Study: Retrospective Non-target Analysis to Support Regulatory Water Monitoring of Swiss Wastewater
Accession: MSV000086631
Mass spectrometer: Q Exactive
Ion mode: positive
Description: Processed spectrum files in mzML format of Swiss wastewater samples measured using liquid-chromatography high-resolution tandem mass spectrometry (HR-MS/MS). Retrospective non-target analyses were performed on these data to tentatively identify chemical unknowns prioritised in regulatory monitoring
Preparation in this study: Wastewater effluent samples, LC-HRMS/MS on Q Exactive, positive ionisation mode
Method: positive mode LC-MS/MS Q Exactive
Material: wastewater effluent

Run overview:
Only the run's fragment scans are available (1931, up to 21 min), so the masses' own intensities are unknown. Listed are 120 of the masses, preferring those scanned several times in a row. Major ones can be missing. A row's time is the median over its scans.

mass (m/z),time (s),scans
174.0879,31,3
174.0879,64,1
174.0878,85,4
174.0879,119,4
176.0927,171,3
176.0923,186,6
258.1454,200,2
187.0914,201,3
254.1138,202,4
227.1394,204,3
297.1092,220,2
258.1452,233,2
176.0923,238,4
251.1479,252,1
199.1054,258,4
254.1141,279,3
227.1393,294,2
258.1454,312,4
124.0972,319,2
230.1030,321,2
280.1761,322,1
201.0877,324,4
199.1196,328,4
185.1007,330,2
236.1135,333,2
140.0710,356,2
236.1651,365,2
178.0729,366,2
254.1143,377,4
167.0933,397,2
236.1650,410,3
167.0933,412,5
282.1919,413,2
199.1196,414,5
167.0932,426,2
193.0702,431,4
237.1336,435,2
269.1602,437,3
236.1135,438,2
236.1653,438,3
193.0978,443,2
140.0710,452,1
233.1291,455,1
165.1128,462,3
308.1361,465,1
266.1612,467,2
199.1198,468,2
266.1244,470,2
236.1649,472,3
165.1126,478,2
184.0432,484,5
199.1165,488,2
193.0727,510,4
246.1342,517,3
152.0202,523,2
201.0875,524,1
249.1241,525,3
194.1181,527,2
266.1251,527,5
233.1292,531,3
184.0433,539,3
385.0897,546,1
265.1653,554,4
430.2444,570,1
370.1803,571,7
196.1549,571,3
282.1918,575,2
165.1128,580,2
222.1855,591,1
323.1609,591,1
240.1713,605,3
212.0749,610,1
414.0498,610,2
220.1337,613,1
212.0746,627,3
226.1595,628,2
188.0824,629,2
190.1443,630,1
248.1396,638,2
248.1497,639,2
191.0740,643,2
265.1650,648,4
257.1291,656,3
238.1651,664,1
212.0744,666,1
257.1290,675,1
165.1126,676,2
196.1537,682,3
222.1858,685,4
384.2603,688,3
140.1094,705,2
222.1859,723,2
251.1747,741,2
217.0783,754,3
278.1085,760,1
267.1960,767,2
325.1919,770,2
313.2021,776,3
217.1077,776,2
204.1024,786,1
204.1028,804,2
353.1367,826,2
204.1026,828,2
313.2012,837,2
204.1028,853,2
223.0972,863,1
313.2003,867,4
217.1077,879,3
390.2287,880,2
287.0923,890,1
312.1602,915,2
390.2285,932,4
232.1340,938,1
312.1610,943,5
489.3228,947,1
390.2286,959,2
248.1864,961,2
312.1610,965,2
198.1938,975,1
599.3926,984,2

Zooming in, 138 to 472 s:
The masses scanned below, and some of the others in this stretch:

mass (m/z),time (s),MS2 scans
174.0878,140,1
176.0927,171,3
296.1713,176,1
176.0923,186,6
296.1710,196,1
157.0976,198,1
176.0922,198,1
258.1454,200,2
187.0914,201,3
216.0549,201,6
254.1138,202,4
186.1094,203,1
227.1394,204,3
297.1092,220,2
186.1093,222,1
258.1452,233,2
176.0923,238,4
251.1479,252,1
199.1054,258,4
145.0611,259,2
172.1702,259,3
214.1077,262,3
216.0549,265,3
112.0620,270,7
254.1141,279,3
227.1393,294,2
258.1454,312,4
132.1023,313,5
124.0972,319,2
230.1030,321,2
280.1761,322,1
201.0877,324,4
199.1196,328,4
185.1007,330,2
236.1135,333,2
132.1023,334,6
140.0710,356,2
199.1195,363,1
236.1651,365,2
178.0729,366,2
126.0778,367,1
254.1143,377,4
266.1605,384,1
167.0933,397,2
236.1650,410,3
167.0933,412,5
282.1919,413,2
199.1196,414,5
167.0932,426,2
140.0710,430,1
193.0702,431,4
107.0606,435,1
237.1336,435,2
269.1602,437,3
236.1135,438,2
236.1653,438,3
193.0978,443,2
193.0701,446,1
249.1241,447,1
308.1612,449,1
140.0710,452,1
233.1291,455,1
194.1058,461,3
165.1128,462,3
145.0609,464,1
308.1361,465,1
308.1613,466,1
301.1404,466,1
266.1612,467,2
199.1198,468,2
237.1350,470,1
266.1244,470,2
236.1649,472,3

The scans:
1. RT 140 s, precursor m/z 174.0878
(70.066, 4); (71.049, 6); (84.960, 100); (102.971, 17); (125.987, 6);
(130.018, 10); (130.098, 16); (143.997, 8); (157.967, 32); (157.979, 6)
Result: Losses from the precursor: CO2 to 130.098. Ion formula probably C6H12N3O3+. This scan alone may not settle the call. Much of the strong signal is not assigned to this ion.

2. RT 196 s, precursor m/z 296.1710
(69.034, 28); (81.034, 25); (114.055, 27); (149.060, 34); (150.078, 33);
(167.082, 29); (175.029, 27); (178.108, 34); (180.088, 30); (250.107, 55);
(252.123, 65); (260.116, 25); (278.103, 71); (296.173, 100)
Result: Fragments with one fitting formula: 167.082 C8H11N2O2+, 150.078 C6H8N5+, 81.034 C5H5O+, 69.034 C4H5O+. Formula: undetermined. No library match.

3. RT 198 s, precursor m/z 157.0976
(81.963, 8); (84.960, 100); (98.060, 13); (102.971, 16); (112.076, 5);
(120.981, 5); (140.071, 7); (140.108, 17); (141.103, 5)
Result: Ion formula probably C7H13N2O2+. Much of the strong signal is not assigned to this ion.

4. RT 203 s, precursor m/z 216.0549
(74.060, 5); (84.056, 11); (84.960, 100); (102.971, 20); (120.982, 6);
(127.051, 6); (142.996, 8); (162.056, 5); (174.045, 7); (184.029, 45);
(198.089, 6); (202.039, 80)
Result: Probably not a sample metabolite as such: calcium adduct ion, CaC7H14NO4+. Confidence 0.68.

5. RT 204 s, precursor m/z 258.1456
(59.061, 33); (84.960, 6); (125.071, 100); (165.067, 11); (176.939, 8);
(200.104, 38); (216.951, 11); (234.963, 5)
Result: Fragments with one fitting formula: 125.071 C6H9N2O+, 59.061 C2H7N2+. Ranked ion formulas (unconfirmed): C11H20N3O4+, score 0.88. Top candidate: [M+H]+ of C11H19N3O4. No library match.

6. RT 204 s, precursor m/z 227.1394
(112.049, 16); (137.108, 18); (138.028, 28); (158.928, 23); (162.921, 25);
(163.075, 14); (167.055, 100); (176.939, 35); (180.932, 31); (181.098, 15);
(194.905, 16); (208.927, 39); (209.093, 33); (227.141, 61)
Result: Losses from the precursor: C2H6O to 181.098. Ion formula probably C11H19N2O3+. This ion alone may not settle the call. Much of the strong signal is not assigned to this ion.

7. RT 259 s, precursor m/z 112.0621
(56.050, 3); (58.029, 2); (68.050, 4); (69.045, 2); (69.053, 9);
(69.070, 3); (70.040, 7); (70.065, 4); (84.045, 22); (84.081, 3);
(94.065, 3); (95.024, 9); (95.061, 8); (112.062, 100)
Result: Composition C3H6N5+; not identified further.

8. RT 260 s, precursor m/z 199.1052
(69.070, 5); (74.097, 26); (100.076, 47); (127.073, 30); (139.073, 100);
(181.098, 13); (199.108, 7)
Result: Fragments with one fitting formula: 100.076 C5H10NO+, 74.097 C4H12N+. Formula: undetermined. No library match.

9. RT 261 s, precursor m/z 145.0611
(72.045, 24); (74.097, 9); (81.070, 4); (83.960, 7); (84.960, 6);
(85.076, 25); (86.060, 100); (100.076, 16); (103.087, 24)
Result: Assigned ions: 86.060 C4H8NO+, 72.045 C3H6NO+. Ion formula probably C5H9N2O3+. Confidence 0.82.

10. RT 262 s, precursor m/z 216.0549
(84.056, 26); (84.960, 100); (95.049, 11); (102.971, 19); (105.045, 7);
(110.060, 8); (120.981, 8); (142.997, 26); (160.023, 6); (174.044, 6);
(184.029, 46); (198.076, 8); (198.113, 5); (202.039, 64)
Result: Losses from the precursor: CH4O to 184.029. Fragments with one fitting formula: 110.060 C6H8NO+, 105.045 C6H5N2+, 95.049 C6H7O+, 84.056 C3H6N3+. Formula: undetermined. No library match.

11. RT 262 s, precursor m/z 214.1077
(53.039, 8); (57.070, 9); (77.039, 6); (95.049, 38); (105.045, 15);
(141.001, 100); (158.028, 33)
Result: Ion formula probably C10H16NO4+. The call may need more than this one scan. Much of the strong signal is not assigned to this ion.

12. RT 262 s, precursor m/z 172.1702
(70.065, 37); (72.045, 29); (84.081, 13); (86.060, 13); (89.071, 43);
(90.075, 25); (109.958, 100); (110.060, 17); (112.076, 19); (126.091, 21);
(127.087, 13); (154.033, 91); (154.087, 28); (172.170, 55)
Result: Ion formula probably C10H22NO+. This scan alone may not settle the call.

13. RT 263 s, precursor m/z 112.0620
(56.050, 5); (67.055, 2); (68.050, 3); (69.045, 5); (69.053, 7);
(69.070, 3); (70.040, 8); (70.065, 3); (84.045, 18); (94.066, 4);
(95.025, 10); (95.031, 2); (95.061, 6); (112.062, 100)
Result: Composition C3H6N5+; not identified further.

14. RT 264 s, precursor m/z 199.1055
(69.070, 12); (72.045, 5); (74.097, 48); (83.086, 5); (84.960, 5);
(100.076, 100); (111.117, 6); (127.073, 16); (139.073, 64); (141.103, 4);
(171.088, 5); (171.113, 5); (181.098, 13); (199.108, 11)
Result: Peaks explained: 181.098 C9H13N2O2+, 100.076 C5H10NO+, 74.097 C4H12N+. Likely formula C9H14N2O3 ([M+H]+, ion C9H15N2O3+). Confidence 0.72.

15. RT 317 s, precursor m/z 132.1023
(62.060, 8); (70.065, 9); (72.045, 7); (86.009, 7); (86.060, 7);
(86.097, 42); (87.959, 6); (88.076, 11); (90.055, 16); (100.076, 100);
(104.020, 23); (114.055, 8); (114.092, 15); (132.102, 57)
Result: Likely formula C6H13NO2 ([M+H]+, ion C6H14NO2+). Confidence 0.99.
Ranked candidates for C6H13NO2 [M+H]+:
- Leucine, CC(C)CC(N)C(=O)O (13%)
- NAE 4:0, CCCC(=O)NCCO (5%)
- N-(2-hydroxyethyl)-2-methylpropanamide, CC(C)C(=O)NCCO (3%)
- other (79%)

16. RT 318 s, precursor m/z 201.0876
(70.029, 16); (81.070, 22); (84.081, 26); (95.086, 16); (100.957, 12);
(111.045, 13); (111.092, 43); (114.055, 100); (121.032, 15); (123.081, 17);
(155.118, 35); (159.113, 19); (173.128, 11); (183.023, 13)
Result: Assigned ions: 114.055 C5H8NO2+, 111.092 C6H11N2+. Composition C8H13N2O4+; not identified further. Confidence 0.97.

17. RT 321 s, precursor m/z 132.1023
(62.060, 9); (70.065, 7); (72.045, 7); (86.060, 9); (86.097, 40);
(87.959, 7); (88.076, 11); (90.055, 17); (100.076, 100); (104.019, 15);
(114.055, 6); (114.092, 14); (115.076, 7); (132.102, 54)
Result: Likely formula C6H13NO2 ([M+H]+, ion C6H14NO2+). Confidence 0.99.
Ranked candidates for C6H13NO2 [M+H]+:
- Leucine, CC(C)CC(N)C(=O)O (13%)
- NAE 4:0, CCCC(=O)NCCO (5%)
- N-(2-hydroxyethyl)-2-methylpropanamide, CC(C)C(=O)NCCO (3%)
- other (79%)

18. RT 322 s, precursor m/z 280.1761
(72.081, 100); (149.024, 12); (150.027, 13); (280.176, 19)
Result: Fragments with one fitting formula: 72.081 C4H10N+. Ranked ion formulas (unconfirmed): C12H26NO6+, score 0.89. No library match.

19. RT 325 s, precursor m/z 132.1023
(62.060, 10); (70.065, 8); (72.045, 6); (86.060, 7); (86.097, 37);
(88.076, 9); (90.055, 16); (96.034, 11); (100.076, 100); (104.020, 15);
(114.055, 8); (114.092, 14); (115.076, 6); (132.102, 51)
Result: Peaks explained: 114.092 C6H12NO+, 100.076 C5H10NO+, 90.055 C3H8NO2+, 88.076 C4H10NO+, 86.097 C5H12N+, 62.060 C2H8NO+. Likely formula C6H13NO2 ([M+H]+, ion C6H14NO2+). Confidence 0.99.
Ranked candidates for C6H13NO2 [M+H]+:
- Leucine, CC(C)CC(N)C(=O)O (13%)
- NAE 4:0, CCCC(=O)NCCO (5%)
- N-(2-hydroxyethyl)-2-methylpropanamide, CC(C)C(=O)NCCO (3%)
- other (79%)

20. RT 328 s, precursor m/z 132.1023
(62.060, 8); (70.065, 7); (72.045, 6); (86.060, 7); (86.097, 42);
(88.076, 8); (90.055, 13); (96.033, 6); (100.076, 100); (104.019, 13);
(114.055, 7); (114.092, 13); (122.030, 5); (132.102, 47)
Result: Assigned ions: 114.092 C6H12NO+, 100.076 C5H10NO+, 86.097 C5H12N+. Likely formula C6H13NO2 ([M+H]+, ion C6H14NO2+). Confidence 0.99.
Ranked candidates for C6H13NO2 [M+H]+:
- Leucine, CC(C)CC(N)C(=O)O (13%)
- NAE 4:0, CCCC(=O)NCCO (5%)
- N-(2-hydroxyethyl)-2-methylpropanamide, CC(C)C(=O)NCCO (3%)
- other (79%)

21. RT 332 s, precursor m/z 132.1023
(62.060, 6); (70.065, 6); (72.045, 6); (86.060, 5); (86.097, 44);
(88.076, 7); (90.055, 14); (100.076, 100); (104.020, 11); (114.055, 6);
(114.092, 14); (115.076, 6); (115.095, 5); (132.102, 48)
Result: Assigned product ions: 100.076 C5H10NO+, 90.055 C3H8NO2+, 86.097 C5H12N+. Likely formula C6H13NO2 ([M+H]+, ion C6H14NO2+). Confidence 0.99.
Ranked candidates for C6H13NO2 [M+H]+:
- Leucine, CC(C)CC(N)C(=O)O (13%)
- NAE 4:0, CCCC(=O)NCCO (5%)
- N-(2-hydroxyethyl)-2-methylpropanamide, CC(C)C(=O)NCCO (3%)
- other (79%)

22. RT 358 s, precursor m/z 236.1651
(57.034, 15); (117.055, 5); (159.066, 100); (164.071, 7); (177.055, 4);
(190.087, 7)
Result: Fragments with one fitting formula: 57.034 C3H5O+. Formula: undetermined. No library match.

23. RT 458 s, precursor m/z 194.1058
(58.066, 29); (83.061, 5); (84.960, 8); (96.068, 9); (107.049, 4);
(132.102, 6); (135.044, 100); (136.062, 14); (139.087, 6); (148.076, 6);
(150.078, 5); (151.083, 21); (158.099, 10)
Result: Fragments with one fitting formula: 136.062 C5H6N5+, 83.061 C4H7N2+, 58.066 C3H8N+. Formula: undetermined. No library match.

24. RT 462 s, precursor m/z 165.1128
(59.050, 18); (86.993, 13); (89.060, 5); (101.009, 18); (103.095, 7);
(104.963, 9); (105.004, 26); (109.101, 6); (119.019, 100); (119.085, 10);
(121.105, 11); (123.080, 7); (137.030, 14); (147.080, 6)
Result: Ion formula probably C7H17O4+. The call may need more than this one scan. Much of the strong signal is not assigned to this ion.

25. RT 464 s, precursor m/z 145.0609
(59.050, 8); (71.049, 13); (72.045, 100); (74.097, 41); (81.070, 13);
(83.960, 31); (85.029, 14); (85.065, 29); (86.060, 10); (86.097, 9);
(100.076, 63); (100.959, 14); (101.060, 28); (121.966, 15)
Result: Ion formula probably C5H9N2O3+. The call may need more than this one scan.

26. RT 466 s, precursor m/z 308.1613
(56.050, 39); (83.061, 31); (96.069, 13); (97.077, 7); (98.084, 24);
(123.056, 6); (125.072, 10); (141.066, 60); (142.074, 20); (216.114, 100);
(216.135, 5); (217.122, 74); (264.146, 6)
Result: Ranked ion formulas (unconfirmed): C15H22N3O4+, score 0.77. Top candidate: [M+H]+ of C15H21N3O4. Assuming C15H22N3O4+: peaks explained: 216.114 C12H14N3O+, 141.066 C6H9N2O2+, 125.072 C6H9N2O+, 97.077 C5H9N2+, 83.061 C4H7N2+, 56.050 C3H6N+. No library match.

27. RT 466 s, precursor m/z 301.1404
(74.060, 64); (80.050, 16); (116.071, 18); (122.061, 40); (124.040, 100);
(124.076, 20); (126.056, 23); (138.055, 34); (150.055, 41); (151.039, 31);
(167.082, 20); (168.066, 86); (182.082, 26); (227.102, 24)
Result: Likely formula C13H20N2O6 ([M+H]+, ion C13H21N2O6+). Confidence 0.85.

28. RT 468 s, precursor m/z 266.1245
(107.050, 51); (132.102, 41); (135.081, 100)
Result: Ranked ion formulas (unconfirmed): C10H20NO7+, score 0.82. Assuming C10H20NO7+: peaks explained: 135.081 C9H11O+, 132.102 C6H14NO2+, 107.050 C7H7O+. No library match.

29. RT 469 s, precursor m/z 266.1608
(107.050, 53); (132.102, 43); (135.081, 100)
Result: Composition C11H24NO6+; not identified further. This scan alone may not settle the call. Confidence 0.92.

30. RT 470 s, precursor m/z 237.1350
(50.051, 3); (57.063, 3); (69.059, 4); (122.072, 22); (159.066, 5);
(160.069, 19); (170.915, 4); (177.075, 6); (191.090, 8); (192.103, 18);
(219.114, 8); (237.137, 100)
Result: Fragments with one fitting formula: 122.072 C6H8N3+. Formula: undetermined. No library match.

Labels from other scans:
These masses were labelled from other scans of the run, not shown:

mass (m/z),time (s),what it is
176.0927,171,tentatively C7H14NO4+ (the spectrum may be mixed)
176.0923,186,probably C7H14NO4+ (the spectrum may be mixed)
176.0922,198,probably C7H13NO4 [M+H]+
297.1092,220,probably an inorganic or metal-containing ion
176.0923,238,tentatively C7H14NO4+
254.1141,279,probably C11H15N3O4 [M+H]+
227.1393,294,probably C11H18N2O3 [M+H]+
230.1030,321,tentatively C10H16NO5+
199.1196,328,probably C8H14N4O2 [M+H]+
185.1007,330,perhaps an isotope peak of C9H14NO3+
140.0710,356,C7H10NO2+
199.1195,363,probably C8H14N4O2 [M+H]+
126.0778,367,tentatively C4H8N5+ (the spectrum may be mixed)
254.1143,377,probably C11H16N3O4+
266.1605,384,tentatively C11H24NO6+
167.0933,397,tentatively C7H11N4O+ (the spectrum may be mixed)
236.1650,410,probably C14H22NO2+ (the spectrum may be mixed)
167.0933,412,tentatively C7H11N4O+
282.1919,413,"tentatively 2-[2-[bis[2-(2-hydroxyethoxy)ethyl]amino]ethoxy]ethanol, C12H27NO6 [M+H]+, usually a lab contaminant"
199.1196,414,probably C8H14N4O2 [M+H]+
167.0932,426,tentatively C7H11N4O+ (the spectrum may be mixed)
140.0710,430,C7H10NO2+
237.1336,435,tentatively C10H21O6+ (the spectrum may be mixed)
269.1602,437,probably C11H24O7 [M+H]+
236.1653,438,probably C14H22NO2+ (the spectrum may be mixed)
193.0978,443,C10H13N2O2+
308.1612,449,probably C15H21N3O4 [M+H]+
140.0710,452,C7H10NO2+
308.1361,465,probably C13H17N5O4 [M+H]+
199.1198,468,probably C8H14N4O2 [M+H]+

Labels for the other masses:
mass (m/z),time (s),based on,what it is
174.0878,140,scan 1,tentatively C6H12N3O3+ (the spectrum may be mixed)
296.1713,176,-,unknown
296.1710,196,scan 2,unknown
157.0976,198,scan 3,tentatively C7H13N2O2+ (the spectrum may be mixed)
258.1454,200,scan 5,unknown
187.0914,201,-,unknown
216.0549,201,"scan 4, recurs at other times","probably a calcium adduct ion (perhaps background, or a peak's tail)"
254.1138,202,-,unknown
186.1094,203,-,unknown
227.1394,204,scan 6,tentatively C11H19N2O3+ (the spectrum may be mixed)
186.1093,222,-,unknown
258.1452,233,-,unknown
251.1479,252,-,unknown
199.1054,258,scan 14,probably C9H14N2O3 [M+H]+
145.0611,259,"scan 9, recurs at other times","tentatively C5H9N2O3+ (perhaps background, or a peak's tail)"
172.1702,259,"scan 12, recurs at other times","tentatively C10H22NO+ (perhaps background, or a peak's tail)"
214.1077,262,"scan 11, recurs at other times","tentatively C10H16NO4+ (the spectrum may be mixed) (perhaps background, or a peak's tail)"
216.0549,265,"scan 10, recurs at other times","unknown (perhaps background, or a peak's tail)"
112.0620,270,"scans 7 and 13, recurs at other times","probably C3H6N5+ (perhaps background, or a peak's tail)"
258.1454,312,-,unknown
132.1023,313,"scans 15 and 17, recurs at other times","probably C6H13NO2 [M+H]+ (perhaps background, or a peak's tail)"
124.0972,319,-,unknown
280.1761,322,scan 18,unknown
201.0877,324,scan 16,C8H13N2O4+
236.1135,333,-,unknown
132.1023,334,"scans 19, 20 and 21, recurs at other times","probably C6H13NO2 [M+H]+ (perhaps background, or a peak's tail)"
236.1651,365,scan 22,unknown
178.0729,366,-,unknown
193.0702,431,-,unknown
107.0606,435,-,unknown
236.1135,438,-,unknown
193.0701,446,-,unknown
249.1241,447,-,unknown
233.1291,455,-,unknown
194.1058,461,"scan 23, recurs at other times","unknown (perhaps background, or a peak's tail)"
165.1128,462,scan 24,tentatively C7H17O4+ (the spectrum may be mixed)
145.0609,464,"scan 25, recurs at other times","tentatively C5H9N2O3+ (perhaps background, or a peak's tail)"
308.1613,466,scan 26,unknown
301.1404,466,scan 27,probably C13H20N2O6 [M+H]+
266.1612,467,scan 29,probably C11H24NO6+
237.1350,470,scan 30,unknown
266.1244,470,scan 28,unknown
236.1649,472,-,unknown